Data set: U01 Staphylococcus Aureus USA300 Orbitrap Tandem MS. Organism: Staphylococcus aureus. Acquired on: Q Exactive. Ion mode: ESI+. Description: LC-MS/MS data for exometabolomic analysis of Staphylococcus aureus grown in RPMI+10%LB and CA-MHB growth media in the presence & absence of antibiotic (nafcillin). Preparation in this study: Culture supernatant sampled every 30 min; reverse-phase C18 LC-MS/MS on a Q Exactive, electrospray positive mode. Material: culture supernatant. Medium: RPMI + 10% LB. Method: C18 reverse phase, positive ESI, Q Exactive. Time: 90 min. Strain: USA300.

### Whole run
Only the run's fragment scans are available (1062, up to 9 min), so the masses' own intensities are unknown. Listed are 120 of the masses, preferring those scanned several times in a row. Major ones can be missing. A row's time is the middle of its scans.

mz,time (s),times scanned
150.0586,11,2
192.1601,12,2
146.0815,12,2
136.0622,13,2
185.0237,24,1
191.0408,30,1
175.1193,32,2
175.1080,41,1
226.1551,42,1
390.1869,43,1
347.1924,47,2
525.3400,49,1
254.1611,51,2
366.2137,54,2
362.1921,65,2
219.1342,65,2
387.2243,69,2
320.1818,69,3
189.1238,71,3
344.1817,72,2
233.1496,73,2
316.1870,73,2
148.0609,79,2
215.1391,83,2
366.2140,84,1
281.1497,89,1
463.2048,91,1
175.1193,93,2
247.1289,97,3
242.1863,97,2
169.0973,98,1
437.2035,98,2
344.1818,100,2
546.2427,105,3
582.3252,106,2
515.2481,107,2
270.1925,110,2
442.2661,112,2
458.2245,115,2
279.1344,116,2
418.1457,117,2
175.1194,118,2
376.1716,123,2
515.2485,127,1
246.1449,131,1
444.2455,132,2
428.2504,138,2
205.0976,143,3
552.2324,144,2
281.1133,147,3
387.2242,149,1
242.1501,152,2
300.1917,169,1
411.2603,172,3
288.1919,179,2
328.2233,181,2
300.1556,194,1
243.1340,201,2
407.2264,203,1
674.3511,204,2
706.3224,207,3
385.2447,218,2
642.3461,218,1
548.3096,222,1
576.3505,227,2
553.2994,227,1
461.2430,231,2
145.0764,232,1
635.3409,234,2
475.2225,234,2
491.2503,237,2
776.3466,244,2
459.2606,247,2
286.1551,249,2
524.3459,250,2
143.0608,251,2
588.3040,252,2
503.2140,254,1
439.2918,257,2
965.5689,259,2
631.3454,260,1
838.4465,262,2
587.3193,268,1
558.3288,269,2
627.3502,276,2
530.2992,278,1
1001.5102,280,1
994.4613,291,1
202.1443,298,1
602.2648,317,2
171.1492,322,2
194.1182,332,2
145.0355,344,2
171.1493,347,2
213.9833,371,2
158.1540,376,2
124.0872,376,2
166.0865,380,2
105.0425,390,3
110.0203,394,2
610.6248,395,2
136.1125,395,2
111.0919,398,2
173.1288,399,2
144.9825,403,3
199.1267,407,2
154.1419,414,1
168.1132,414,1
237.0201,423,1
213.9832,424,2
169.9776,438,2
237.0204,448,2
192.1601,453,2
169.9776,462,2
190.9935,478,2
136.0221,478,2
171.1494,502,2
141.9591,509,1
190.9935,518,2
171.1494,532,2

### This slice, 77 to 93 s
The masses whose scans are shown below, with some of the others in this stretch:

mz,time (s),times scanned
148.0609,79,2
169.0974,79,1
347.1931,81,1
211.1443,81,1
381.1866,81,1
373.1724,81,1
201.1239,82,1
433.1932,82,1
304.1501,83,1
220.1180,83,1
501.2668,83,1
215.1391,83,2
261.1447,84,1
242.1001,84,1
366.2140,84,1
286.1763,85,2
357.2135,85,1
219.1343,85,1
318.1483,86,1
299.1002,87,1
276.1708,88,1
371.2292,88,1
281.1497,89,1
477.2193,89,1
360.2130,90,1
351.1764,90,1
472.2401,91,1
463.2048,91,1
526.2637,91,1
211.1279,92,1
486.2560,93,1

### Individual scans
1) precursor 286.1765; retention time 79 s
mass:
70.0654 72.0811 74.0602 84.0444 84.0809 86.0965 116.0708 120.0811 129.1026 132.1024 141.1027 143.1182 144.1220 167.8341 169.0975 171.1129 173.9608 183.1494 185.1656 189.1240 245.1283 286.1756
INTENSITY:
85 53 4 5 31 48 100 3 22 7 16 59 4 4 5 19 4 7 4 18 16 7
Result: C13H24N3O4+; most likely C13H23N3O4 as [M+H]+. No structure assigned. Estimated probability 0.95. Likely class: Carboxylic acids and derivatives.
Assigned peaks: 70.0654 C4H8N+; 72.0811 C4H10N+; 84.0444 C4H6NO+; 84.0809 C5H10N+; 86.0965 C5H12N+; 116.0708 C5H10NO2+; 129.1026 C6H13N2O+; 132.1024 C6H14NO2+; 141.1027 C7H13N2O+; 143.1182 C7H15N2O+; 169.0975 C8H13N2O2+; 171.1129 C8H15N2O2+; 183.1494 C10H19N2O+; 189.1240 C8H17N2O3+; 286.1756 C13H24N3O4+ (precursor)
Ranked candidates for C13H23N3O4 [M+H]+: Ala-Val-Pro, CC(N)C(=O)NC(C(=O)N1CCCC1C(=O)O)C(C)C: 0.51; Val-Ala-Pro, CC(NC(=O)C(N)C(C)C)C(=O)N1CCCC1C(=O)O: 0.04; CC(C)CC(N)C(=O)NCC(=O)N1CCCC1C(=O)O: 0.04; something else: 0.41

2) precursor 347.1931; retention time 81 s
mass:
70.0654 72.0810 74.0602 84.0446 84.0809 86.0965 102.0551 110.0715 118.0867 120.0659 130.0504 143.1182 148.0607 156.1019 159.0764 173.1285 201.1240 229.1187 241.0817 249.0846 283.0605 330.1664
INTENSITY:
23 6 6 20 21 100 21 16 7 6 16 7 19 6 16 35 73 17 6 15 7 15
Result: C14H27N4O6+; most likely C14H26N4O6 as [M+H]+. No structure assigned. Estimated probability 0.84.
Assigned peaks: 70.0654 C4H8N+; 72.0810 C4H10N+; 74.0602 C3H8NO+; 84.0446 C4H6NO+; 84.0809 C5H10N+; 86.0965 C5H12N+; 102.0551 C4H8NO2+; 110.0715 C5H8N3+; 118.0867 C5H12NO2+; 120.0659 C4H10NO3+; 130.0504 C5H8NO3+; 143.1182 C7H15N2O+; 148.0607 C5H10NO4+; 156.1019 C8H14NO2+; 159.0764 C6H11N2O3+; 173.1285 C8H17N2O2+; 201.1240 C9H17N2O3+; 229.1187 C10H17N2O4+; 330.1664 C14H24N3O6+

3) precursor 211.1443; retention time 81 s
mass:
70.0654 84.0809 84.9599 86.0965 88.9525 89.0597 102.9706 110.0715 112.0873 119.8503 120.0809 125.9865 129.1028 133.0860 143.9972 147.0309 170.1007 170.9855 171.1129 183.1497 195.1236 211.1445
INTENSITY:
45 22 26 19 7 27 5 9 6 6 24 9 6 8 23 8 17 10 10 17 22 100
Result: The ion is C11H19N2O2+. Estimated probability 0.98. Likely class: Carboxylic acids and derivatives.
Assigned peaks: 70.0654 C4H8N+; 84.0809 C5H10N+; 86.0965 C5H12N+; 120.0809 C8H10N+; 129.1028 C6H13N2O+; 171.1129 C8H15N2O2+; 183.1497 C10H19N2O+; 211.1445 C11H19N2O2+ (precursor)
Ranked candidates for C11H18N2O2 [M+H]+: Cyclo(proline-leucine), CC(C)CC1NC(=O)C2CCCN2C1=O: 0.22; something else: 0.78

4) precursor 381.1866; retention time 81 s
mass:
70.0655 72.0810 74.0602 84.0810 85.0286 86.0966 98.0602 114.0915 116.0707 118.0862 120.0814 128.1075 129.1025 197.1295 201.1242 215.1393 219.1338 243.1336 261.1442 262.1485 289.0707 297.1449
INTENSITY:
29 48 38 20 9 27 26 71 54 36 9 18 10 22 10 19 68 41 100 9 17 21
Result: C15H29N2O9+; most likely C15H28N2O9 as [M+H]+. No structure assigned. Estimated probability 0.83.
Assigned peaks: 70.0655 C4H8N+; 72.0810 C4H10N+; 74.0602 C3H8NO+; 84.0810 C5H10N+; 85.0286 C4H5O2+; 86.0966 C5H12N+; 98.0602 C5H8NO+; 114.0915 C6H12NO+; 116.0707 C5H10NO2+; 118.0862 C5H12NO2+; 120.0814 C8H10N+; 128.1075 C7H14NO+; 129.1025 C6H13N2O+; 197.1295 C10H17N2O2+; 201.1242 C9H17N2O3+; 215.1393 C10H19N2O3+; 219.1338 C9H19N2O4+; 243.1336 C11H19N2O4+; 261.1442 C11H21N2O5+; 297.1449 C14H21N2O5+

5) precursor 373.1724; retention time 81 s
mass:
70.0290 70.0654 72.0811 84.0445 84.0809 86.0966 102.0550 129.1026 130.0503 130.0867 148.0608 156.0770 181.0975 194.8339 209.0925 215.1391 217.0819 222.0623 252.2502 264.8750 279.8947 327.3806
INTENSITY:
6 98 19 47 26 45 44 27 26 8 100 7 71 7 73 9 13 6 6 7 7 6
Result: C15H25N4O7+; most likely C15H24N4O7 as [M+H]+. No structure assigned. Estimated probability 0.75.
Assigned peaks: 70.0290 C3H4NO+; 70.0654 C4H8N+; 72.0811 C4H10N+; 84.0445 C4H6NO+; 84.0809 C5H10N+; 86.0966 C5H12N+; 102.0550 C4H8NO2+; 129.1026 C6H13N2O+; 130.0503 C5H8NO3+; 130.0867 C6H12NO2+; 148.0608 C5H10NO4+; 156.0770 C6H10N3O2+; 181.0975 C9H13N2O2+; 209.0925 C10H13N2O3+; 215.1391 C10H19N2O3+; 217.0819 C8H13N2O5+

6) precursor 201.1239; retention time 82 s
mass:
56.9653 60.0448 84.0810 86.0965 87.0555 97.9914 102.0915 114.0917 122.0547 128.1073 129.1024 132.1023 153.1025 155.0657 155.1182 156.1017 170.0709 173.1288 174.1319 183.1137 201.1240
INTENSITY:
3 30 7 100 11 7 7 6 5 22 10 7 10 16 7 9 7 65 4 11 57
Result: The ion is C9H17N2O3+. May be an in-source fragment. Estimated probability 0.99.
Assigned peaks: 60.0448 C2H6NO+; 84.0810 C5H10N+; 86.0965 C5H12N+; 87.0555 C3H7N2O+; 102.0915 C5H12NO+; 114.0917 C6H12NO+; 128.1073 C7H14NO+; 129.1024 C6H13N2O+; 132.1023 C6H14NO2+; 153.1025 C8H13N2O+; 155.1182 C8H15N2O+; 156.1017 C8H14NO2+; 173.1288 C8H17N2O2+; 183.1137 C9H15N2O2+; 201.1240 C9H17N2O3+ (precursor)

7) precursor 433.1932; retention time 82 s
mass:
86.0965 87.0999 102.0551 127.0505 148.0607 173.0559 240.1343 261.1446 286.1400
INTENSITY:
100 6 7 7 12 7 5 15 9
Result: C17H29N4O9+; most likely C17H28N4O9 as [M+H]+. No structure assigned. Estimated probability 0.99. Likely class: Polypeptides.
Assigned peaks: 86.0965 C5H12N+; 102.0551 C4H8NO2+; 127.0505 C5H7N2O2+; 148.0607 C5H10NO4+; 173.0559 C6H9N2O4+; 240.1343 C11H18N3O3+; 261.1446 C11H21N2O5+; 286.1400 C12H20N3O5+
Ranked candidates for C17H28N4O9 [M+H]+: CC(C)CC(NC(=O)C(CC(=O)O)NC(=O)CN)C(=O)NC(CCC(=O)O)C(=O)O (in silico): 0.19; something else: 0.81

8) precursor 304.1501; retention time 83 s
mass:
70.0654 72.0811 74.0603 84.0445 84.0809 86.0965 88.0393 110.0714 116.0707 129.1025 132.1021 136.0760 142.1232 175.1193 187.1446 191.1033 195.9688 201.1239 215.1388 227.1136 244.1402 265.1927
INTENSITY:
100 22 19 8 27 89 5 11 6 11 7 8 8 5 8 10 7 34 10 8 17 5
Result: C12H22N3O6+; most likely C12H21N3O6 as [M+H]+. No structure assigned. Estimated probability 0.94.
Assigned peaks: 70.0654 C4H8N+; 72.0811 C4H10N+; 74.0603 C3H8NO+; 84.0445 C4H6NO+; 84.0809 C5H10N+; 86.0965 C5H12N+; 88.0393 C3H6NO2+; 110.0714 C5H8N3+; 116.0707 C5H10NO2+; 129.1025 C6H13N2O+; 132.1021 C6H14NO2+; 136.0760 C8H10NO+; 142.1232 C8H16NO+; 187.1446 C9H19N2O2+; 191.1033 C7H15N2O4+; 201.1239 C9H17N2O3+; 215.1388 C10H19N2O3+
Ranked candidates for C12H21N3O6 [M+H]+: Gly-Asp-Ile, CCC(C)C(NC(=O)C(CC(=O)O)NC(=O)CN)C(=O)O: 0.11; something else: 0.89

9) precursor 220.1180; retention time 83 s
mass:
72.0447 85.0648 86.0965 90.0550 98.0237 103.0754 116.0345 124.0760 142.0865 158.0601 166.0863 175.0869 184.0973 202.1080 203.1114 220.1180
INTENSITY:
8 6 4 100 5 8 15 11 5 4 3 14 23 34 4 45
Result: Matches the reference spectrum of pantothenic acid. Formula C9H17NO5, ion [M+H]+, structure CC(C)(CO)C(O)C(=O)NCCC(=O)O. Class: Organic oxygen compounds / Organooxygen compounds.
Assigned peaks: 72.0447 C3H6NO+; 85.0648 C5H9O+; 86.0965 C5H12N+; 90.0550 C3H8NO2+; 98.0237 C4H4NO2+; 103.0754 C5H11O2+; 116.0345 C4H6NO3+; 124.0760 C7H10NO+; 142.0865 C7H12NO2+; 166.0863 C9H12NO2+; 184.0973 C9H14NO3+; 202.1080 C9H16NO4+; 220.1180 C9H18NO5+ (precursor)

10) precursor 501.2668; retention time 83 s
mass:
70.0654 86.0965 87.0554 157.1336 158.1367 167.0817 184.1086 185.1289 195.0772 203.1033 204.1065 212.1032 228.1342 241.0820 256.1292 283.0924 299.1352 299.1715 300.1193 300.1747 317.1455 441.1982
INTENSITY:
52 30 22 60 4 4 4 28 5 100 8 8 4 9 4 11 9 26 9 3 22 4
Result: C21H37N6O8+; most likely C21H36N6O8 as [M+H]+. No structure assigned. Estimated probability 0.99. Likely class: Polypeptides.
Assigned peaks: 70.0654 C4H8N+; 86.0965 C5H12N+; 87.0554 C3H7N2O+; 157.1336 C8H17N2O+; 184.1086 C8H14N3O2+; 185.1289 C9H17N2O2+; 195.0772 C9H11N2O3+; 203.1033 C8H15N2O4+; 212.1032 C9H14N3O3+; 241.0820 C10H13N2O5+; 283.0924 C12H15N2O6+; 299.1352 C12H19N4O5+; 300.1193 C12H18N3O6+; 317.1455 C12H21N4O6+
Ranked candidates for C21H36N6O8 [M+H]+: CC(C)CC(NC(=O)C(C)N)C(=O)NC(CC(N)=O)C(=O)N1CCCC1C(=O)NC(CO)C(=O)O (in silico): 0.16; CC(C)CC(NC(=O)C(C)N)C(=O)NC(CC(N)=O)C(=O)NC(CO)C(=O)N1CCCC1C(=O)O: 0.03; something else: 0.81

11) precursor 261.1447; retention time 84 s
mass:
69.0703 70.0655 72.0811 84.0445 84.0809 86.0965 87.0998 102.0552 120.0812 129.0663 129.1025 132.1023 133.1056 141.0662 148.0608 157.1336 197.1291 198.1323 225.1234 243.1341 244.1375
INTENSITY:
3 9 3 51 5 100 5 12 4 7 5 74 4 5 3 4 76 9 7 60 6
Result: The ion is C11H21N2O5+. Estimated probability 1.00. Likely class: Carboxylic acids and derivatives.
Assigned peaks: 70.0655 C4H8N+; 84.0445 C4H6NO+; 84.0809 C5H10N+; 86.0965 C5H12N+; 102.0552 C4H8NO2+; 129.0663 C5H9N2O2+; 129.1025 C6H13N2O+; 132.1023 C6H14NO2+; 141.0662 C6H9N2O2+; 157.1336 C8H17N2O+; 197.1291 C10H17N2O2+; 225.1234 C11H17N2O3+; 243.1341 C11H19N2O4+

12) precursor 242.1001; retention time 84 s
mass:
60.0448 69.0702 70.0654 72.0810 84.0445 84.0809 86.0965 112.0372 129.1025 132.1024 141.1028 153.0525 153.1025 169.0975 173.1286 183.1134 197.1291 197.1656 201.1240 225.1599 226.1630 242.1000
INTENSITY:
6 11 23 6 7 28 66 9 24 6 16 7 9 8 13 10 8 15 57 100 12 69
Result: Elutes with scan 9, and the two masses fit one molecule, C9H17NO5, as [M+H]+ there and [M+Na]+ here. That would make the ion C9H17NNaO5+.

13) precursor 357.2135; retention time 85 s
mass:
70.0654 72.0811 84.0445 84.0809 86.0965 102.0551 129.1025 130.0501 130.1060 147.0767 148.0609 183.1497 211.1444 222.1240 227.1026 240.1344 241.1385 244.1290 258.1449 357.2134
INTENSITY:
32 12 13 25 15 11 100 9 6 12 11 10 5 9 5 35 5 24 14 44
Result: The ion is C16H29N4O5+. Estimated probability 0.99.
Assigned peaks: 70.0654 C4H8N+; 72.0811 C4H10N+; 84.0445 C4H6NO+; 84.0809 C5H10N+; 86.0965 C5H12N+; 102.0551 C4H8NO2+; 129.1025 C6H13N2O+; 130.0501 C5H8NO3+; 147.0767 C5H11N2O3+; 148.0609 C5H10NO4+; 183.1497 C10H19N2O+; 211.1444 C11H19N2O2+; 222.1240 C11H16N3O2+; 227.1026 C10H15N2O4+; 240.1344 C11H18N3O3+; 244.1290 C10H18N3O4+; 258.1449 C11H20N3O4+; 357.2134 C16H29N4O5+ (precursor)

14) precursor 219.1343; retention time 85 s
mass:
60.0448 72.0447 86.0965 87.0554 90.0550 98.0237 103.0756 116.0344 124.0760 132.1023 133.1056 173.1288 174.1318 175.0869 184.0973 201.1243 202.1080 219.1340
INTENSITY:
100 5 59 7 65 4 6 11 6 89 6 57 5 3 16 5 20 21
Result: Level 2: Serylleucine | C9H18N2O4 | [M+H]+ | CC(C)CC(NC(=O)C(N)CO)C(=O)O Regioisomers cannot be ruled out by MS2. Class: Organic acids and derivatives > Carboxylic acids and derivatives.
Assigned peaks: 60.0448 C2H6NO+; 86.0965 C5H12N+; 87.0554 C3H7N2O+; 90.0550 C3H8NO2+; 132.1023 C6H14NO2+; 173.1288 C8H17N2O2+; 184.0973 C9H14NO3+; 201.1243 C9H17N2O3+; 202.1080 C9H16NO4+; 219.1340 C9H19N2O4+ (precursor)

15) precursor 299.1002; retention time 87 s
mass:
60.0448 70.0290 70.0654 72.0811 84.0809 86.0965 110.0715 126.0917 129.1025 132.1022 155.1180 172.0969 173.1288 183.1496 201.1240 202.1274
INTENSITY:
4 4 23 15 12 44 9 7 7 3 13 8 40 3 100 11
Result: C9H20N2O7P+; most likely C9H19N2O7P as [M+H]+. No structure assigned. Estimated probability 0.96. Likely class: Carboxylic acids and derivatives.
Assigned peaks: 60.0448 C2H6NO+; 70.0654 C4H8N+; 72.0811 C4H10N+; 84.0809 C5H10N+; 86.0965 C5H12N+; 126.0917 C7H12NO+; 129.1025 C6H13N2O+; 155.1180 C8H15N2O+; 172.0969 C8H14NO3+; 173.1288 C8H17N2O2+; 201.1240 C9H17N2O3+

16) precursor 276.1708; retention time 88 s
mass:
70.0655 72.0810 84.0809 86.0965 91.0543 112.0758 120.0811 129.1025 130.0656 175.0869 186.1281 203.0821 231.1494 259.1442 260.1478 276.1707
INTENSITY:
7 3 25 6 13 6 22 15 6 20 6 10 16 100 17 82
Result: The ion is C15H22N3O2+. Estimated probability 1.00. Likely class: Carboxylic acids and derivatives.
Assigned peaks: 70.0655 C4H8N+; 84.0809 C5H10N+; 86.0965 C5H12N+; 91.0543 C7H7+; 112.0758 C6H10NO+; 120.0811 C8H10N+; 129.1025 C6H13N2O+; 130.0656 C9H8N+; 175.0869 C10H11N2O+; 186.1281 C13H16N+; 203.0821 C11H11N2O2+; 231.1494 C14H19N2O+; 259.1442 C15H19N2O2+; 276.1707 C15H22N3O2+ (precursor)
Ranked candidates for C15H21N3O2 [M+H]+: 3-(4-aminobutyl)-6-benzylpiperazine-2,5-dione, NCCCCC1NC(=O)C(Cc2ccccc2)NC1=O: 0.41; something else: 0.59

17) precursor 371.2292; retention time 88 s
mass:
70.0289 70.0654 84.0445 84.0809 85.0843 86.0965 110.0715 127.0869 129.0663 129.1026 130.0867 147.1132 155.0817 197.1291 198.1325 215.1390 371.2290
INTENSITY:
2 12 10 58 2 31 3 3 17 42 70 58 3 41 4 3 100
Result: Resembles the [M+H]+ spectrum of PyroGlu-Pro-Lys (NCCCCC(NC(=O)C1CCCN1C(=O)C1CCC(=O)N1)C(=O)O, m/z 355.1976); the precursor differs by +CH4. (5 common, 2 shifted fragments) Likely C17H30N4O5, observed as [M+H]+. The link is tentative.
Assigned peaks: 70.0654 C4H8N+; 84.0445 C4H6NO+; 84.0809 C5H10N+; 86.0965 C5H12N+; 129.1026 C6H13N2O+; 130.0867 C6H12NO2+; 147.1132 C6H15N2O2+; 197.1291 C10H17N2O2+; 371.2290 C17H31N4O5+ (precursor)

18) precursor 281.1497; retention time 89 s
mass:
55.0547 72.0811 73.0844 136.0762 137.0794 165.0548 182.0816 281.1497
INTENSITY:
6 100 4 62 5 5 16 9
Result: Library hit: Val-Tyr; C14H20N2O4; [M+H]+; CC(C)C(N)C(=O)NC(Cc1ccc(O)cc1)C(=O)O. Isomers are not excluded. (Carboxylic acids and derivatives).
Assigned peaks: 55.0547 C4H7+; 72.0811 C4H10N+ valine immonium; 136.0762 C8H10NO+ tyrosine immonium; 165.0548 C9H9O3+; 182.0816 C9H12NO3+; 281.1497 C14H21N2O4+ (precursor)

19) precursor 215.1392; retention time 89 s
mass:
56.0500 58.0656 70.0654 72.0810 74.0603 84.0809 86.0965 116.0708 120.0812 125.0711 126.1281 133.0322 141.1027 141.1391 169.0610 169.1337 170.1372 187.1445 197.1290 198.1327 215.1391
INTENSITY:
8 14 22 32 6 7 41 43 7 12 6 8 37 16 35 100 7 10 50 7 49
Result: The ion is C10H19N2O3+. May be an in-source fragment. Estimated probability 1.00.
Assigned peaks: 56.0500 C3H6N+; 58.0656 C3H8N+; 70.0654 C4H8N+; 72.0810 C4H10N+; 74.0603 C3H8NO+; 84.0809 C5H10N+; 86.0965 C5H12N+; 116.0708 C5H10NO2+; 120.0812 C8H10N+; 125.0711 C6H9N2O+; 126.1281 C8H16N+; 141.1027 C7H13N2O+; 141.1391 C8H17N2+; 169.1337 C9H17N2O+; 187.1445 C9H19N2O2+; 197.1290 C10H17N2O2+; 215.1391 C10H19N2O3+ (precursor)

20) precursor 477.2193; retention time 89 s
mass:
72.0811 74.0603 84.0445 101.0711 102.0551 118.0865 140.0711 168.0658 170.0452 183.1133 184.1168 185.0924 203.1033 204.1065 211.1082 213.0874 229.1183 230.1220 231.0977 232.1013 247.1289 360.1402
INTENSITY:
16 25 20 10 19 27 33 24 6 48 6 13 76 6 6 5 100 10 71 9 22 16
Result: C19H33N4O10+; most likely C19H32N4O10 as [M+H]+. No structure assigned. Estimated probability 1.00. Likely class: Polypeptides.
Assigned peaks: 72.0811 C4H10N+; 74.0603 C3H8NO+; 84.0445 C4H6NO+; 101.0711 C4H9N2O+; 102.0551 C4H8NO2+; 118.0865 C5H12NO2+; 140.0711 C7H10NO2+; 168.0658 C8H10NO3+; 170.0452 C7H8NO4+; 183.1133 C9H15N2O2+; 185.0924 C8H13N2O3+; 203.1033 C8H15N2O4+; 211.1082 C10H15N2O3+; 213.0874 C9H13N2O4+; 229.1183 C10H17N2O4+; 231.0977 C9H15N2O5+; 247.1289 C10H19N2O5+; 360.1402 C14H22N3O8+
Ranked candidates for C19H32N4O10 [M+H]+: CC(C)C(NC(=O)C(CCC(=O)O)NC(=O)C(CCC(=O)O)NC(=O)C(N)C(C)O)C(=O)O (in silico): 0.16; something else: 0.84

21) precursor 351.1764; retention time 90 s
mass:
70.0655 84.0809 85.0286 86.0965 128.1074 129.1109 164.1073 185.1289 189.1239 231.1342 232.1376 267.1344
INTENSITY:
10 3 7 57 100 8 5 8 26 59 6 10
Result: C14H27N2O8+; most likely C14H26N2O8 as [M+H]+. No structure assigned. Estimated probability 0.93. Likely class: Carboxylic acids and derivatives.
Assigned peaks: 70.0655 C4H8N+; 85.0286 C4H5O2+; 86.0965 C5H12N+; 128.1074 C7H14NO+; 164.1073 C10H14NO+; 185.1289 C9H17N2O2+; 189.1239 C8H17N2O3+; 231.1342 C10H19N2O4+; 267.1344 C13H19N2O4+

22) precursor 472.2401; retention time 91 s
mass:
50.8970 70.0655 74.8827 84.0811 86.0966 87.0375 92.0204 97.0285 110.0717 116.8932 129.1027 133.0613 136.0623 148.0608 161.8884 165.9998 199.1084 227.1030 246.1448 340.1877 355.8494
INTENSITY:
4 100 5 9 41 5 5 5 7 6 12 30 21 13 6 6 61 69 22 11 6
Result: C20H34N5O8+; most likely C20H33N5O8 as [M+H]+. No structure assigned. Estimated probability 0.97. Likely class: Polypeptides.
Assigned peaks: 70.0655 C4H8N+; 84.0811 C5H10N+; 86.0966 C5H12N+; 97.0285 C5H5O2+; 110.0717 C5H8N3+; 129.1027 C6H13N2O+; 133.0613 C4H9N2O3+; 136.0623 C5H6N5+; 148.0608 C5H10NO4+; 199.1084 C9H15N2O3+; 227.1030 C10H15N2O4+; 246.1448 C10H20N3O4+; 340.1877 C16H26N3O5+
Ranked candidates for C20H33N5O8 [M+H]+: CCC(C)C(NC(=O)C(CCC(=O)O)NC(=O)C1CCCN1)C(=O)NC(CC(N)=O)C(=O)O (in silico): 0.08; CC(C)CC(NC(=O)C(CCC(=O)O)NC(=O)C1CCCN1)C(=O)NC(CC(N)=O)C(=O)O (in silico): 0.07; something else: 0.85

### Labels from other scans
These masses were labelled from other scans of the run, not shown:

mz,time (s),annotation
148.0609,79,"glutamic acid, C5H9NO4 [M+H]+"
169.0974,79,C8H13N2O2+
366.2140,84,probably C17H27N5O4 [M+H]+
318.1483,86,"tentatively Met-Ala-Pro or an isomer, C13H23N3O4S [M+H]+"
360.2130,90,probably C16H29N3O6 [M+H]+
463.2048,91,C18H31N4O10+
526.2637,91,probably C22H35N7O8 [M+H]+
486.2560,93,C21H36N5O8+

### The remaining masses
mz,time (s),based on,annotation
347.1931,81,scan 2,probably C14H26N4O6 [M+H]+
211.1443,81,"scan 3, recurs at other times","C11H19N2O2+ (perhaps background, or a peak's tail)"
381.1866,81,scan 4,probably C15H28N2O9 [M+H]+
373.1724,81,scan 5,probably C15H24N4O7 [M+H]+
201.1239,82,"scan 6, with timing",probably [M+H-H2O]+ of the molecule that gives 219.1343 (putatively Serylleucine or an isomer)
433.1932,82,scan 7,probably C17H28N4O9 [M+H]+
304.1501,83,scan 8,probably C12H21N3O6 [M+H]+
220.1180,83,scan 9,"putatively pantothenic acid, C9H17NO5 [M+H]+"
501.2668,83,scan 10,probably C21H36N6O8 [M+H]+
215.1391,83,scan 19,C10H19N2O3+
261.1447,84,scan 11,C11H21N2O5+
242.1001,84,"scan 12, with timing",probably [M+Na]+ of the molecule that gives 220.1180 (putatively pantothenic acid)
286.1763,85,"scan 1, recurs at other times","probably C13H23N3O4 [M+H]+ (perhaps background, or a peak's tail)"
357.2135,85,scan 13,C16H29N4O5+
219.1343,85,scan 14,"putatively Serylleucine or an isomer, C9H18N2O4 [M+H]+"
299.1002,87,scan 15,probably C9H19N2O7P [M+H]+
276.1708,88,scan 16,C15H22N3O2+
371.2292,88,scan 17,probably C17H30N4O5 [M+H]+
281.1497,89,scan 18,"putatively Val-Tyr, C14H20N2O4 [M+H]+"
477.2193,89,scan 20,probably C19H32N4O10 [M+H]+
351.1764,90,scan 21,probably C14H26N2O8 [M+H]+
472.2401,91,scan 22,probably C20H33N5O8 [M+H]+
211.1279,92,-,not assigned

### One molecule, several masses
- At 83 s, 2 masses probably come from one molecule, putatively pantothenic acid (C9H17NO5): 220.1180 [M+H]+ and 242.1001 [M+Na]+.
- At 85 s, 2 masses probably come from one molecule, putatively Serylleucine or an isomer (C9H18N2O4): 219.1343 [M+H]+ and 201.1239 [M+H-H2O]+.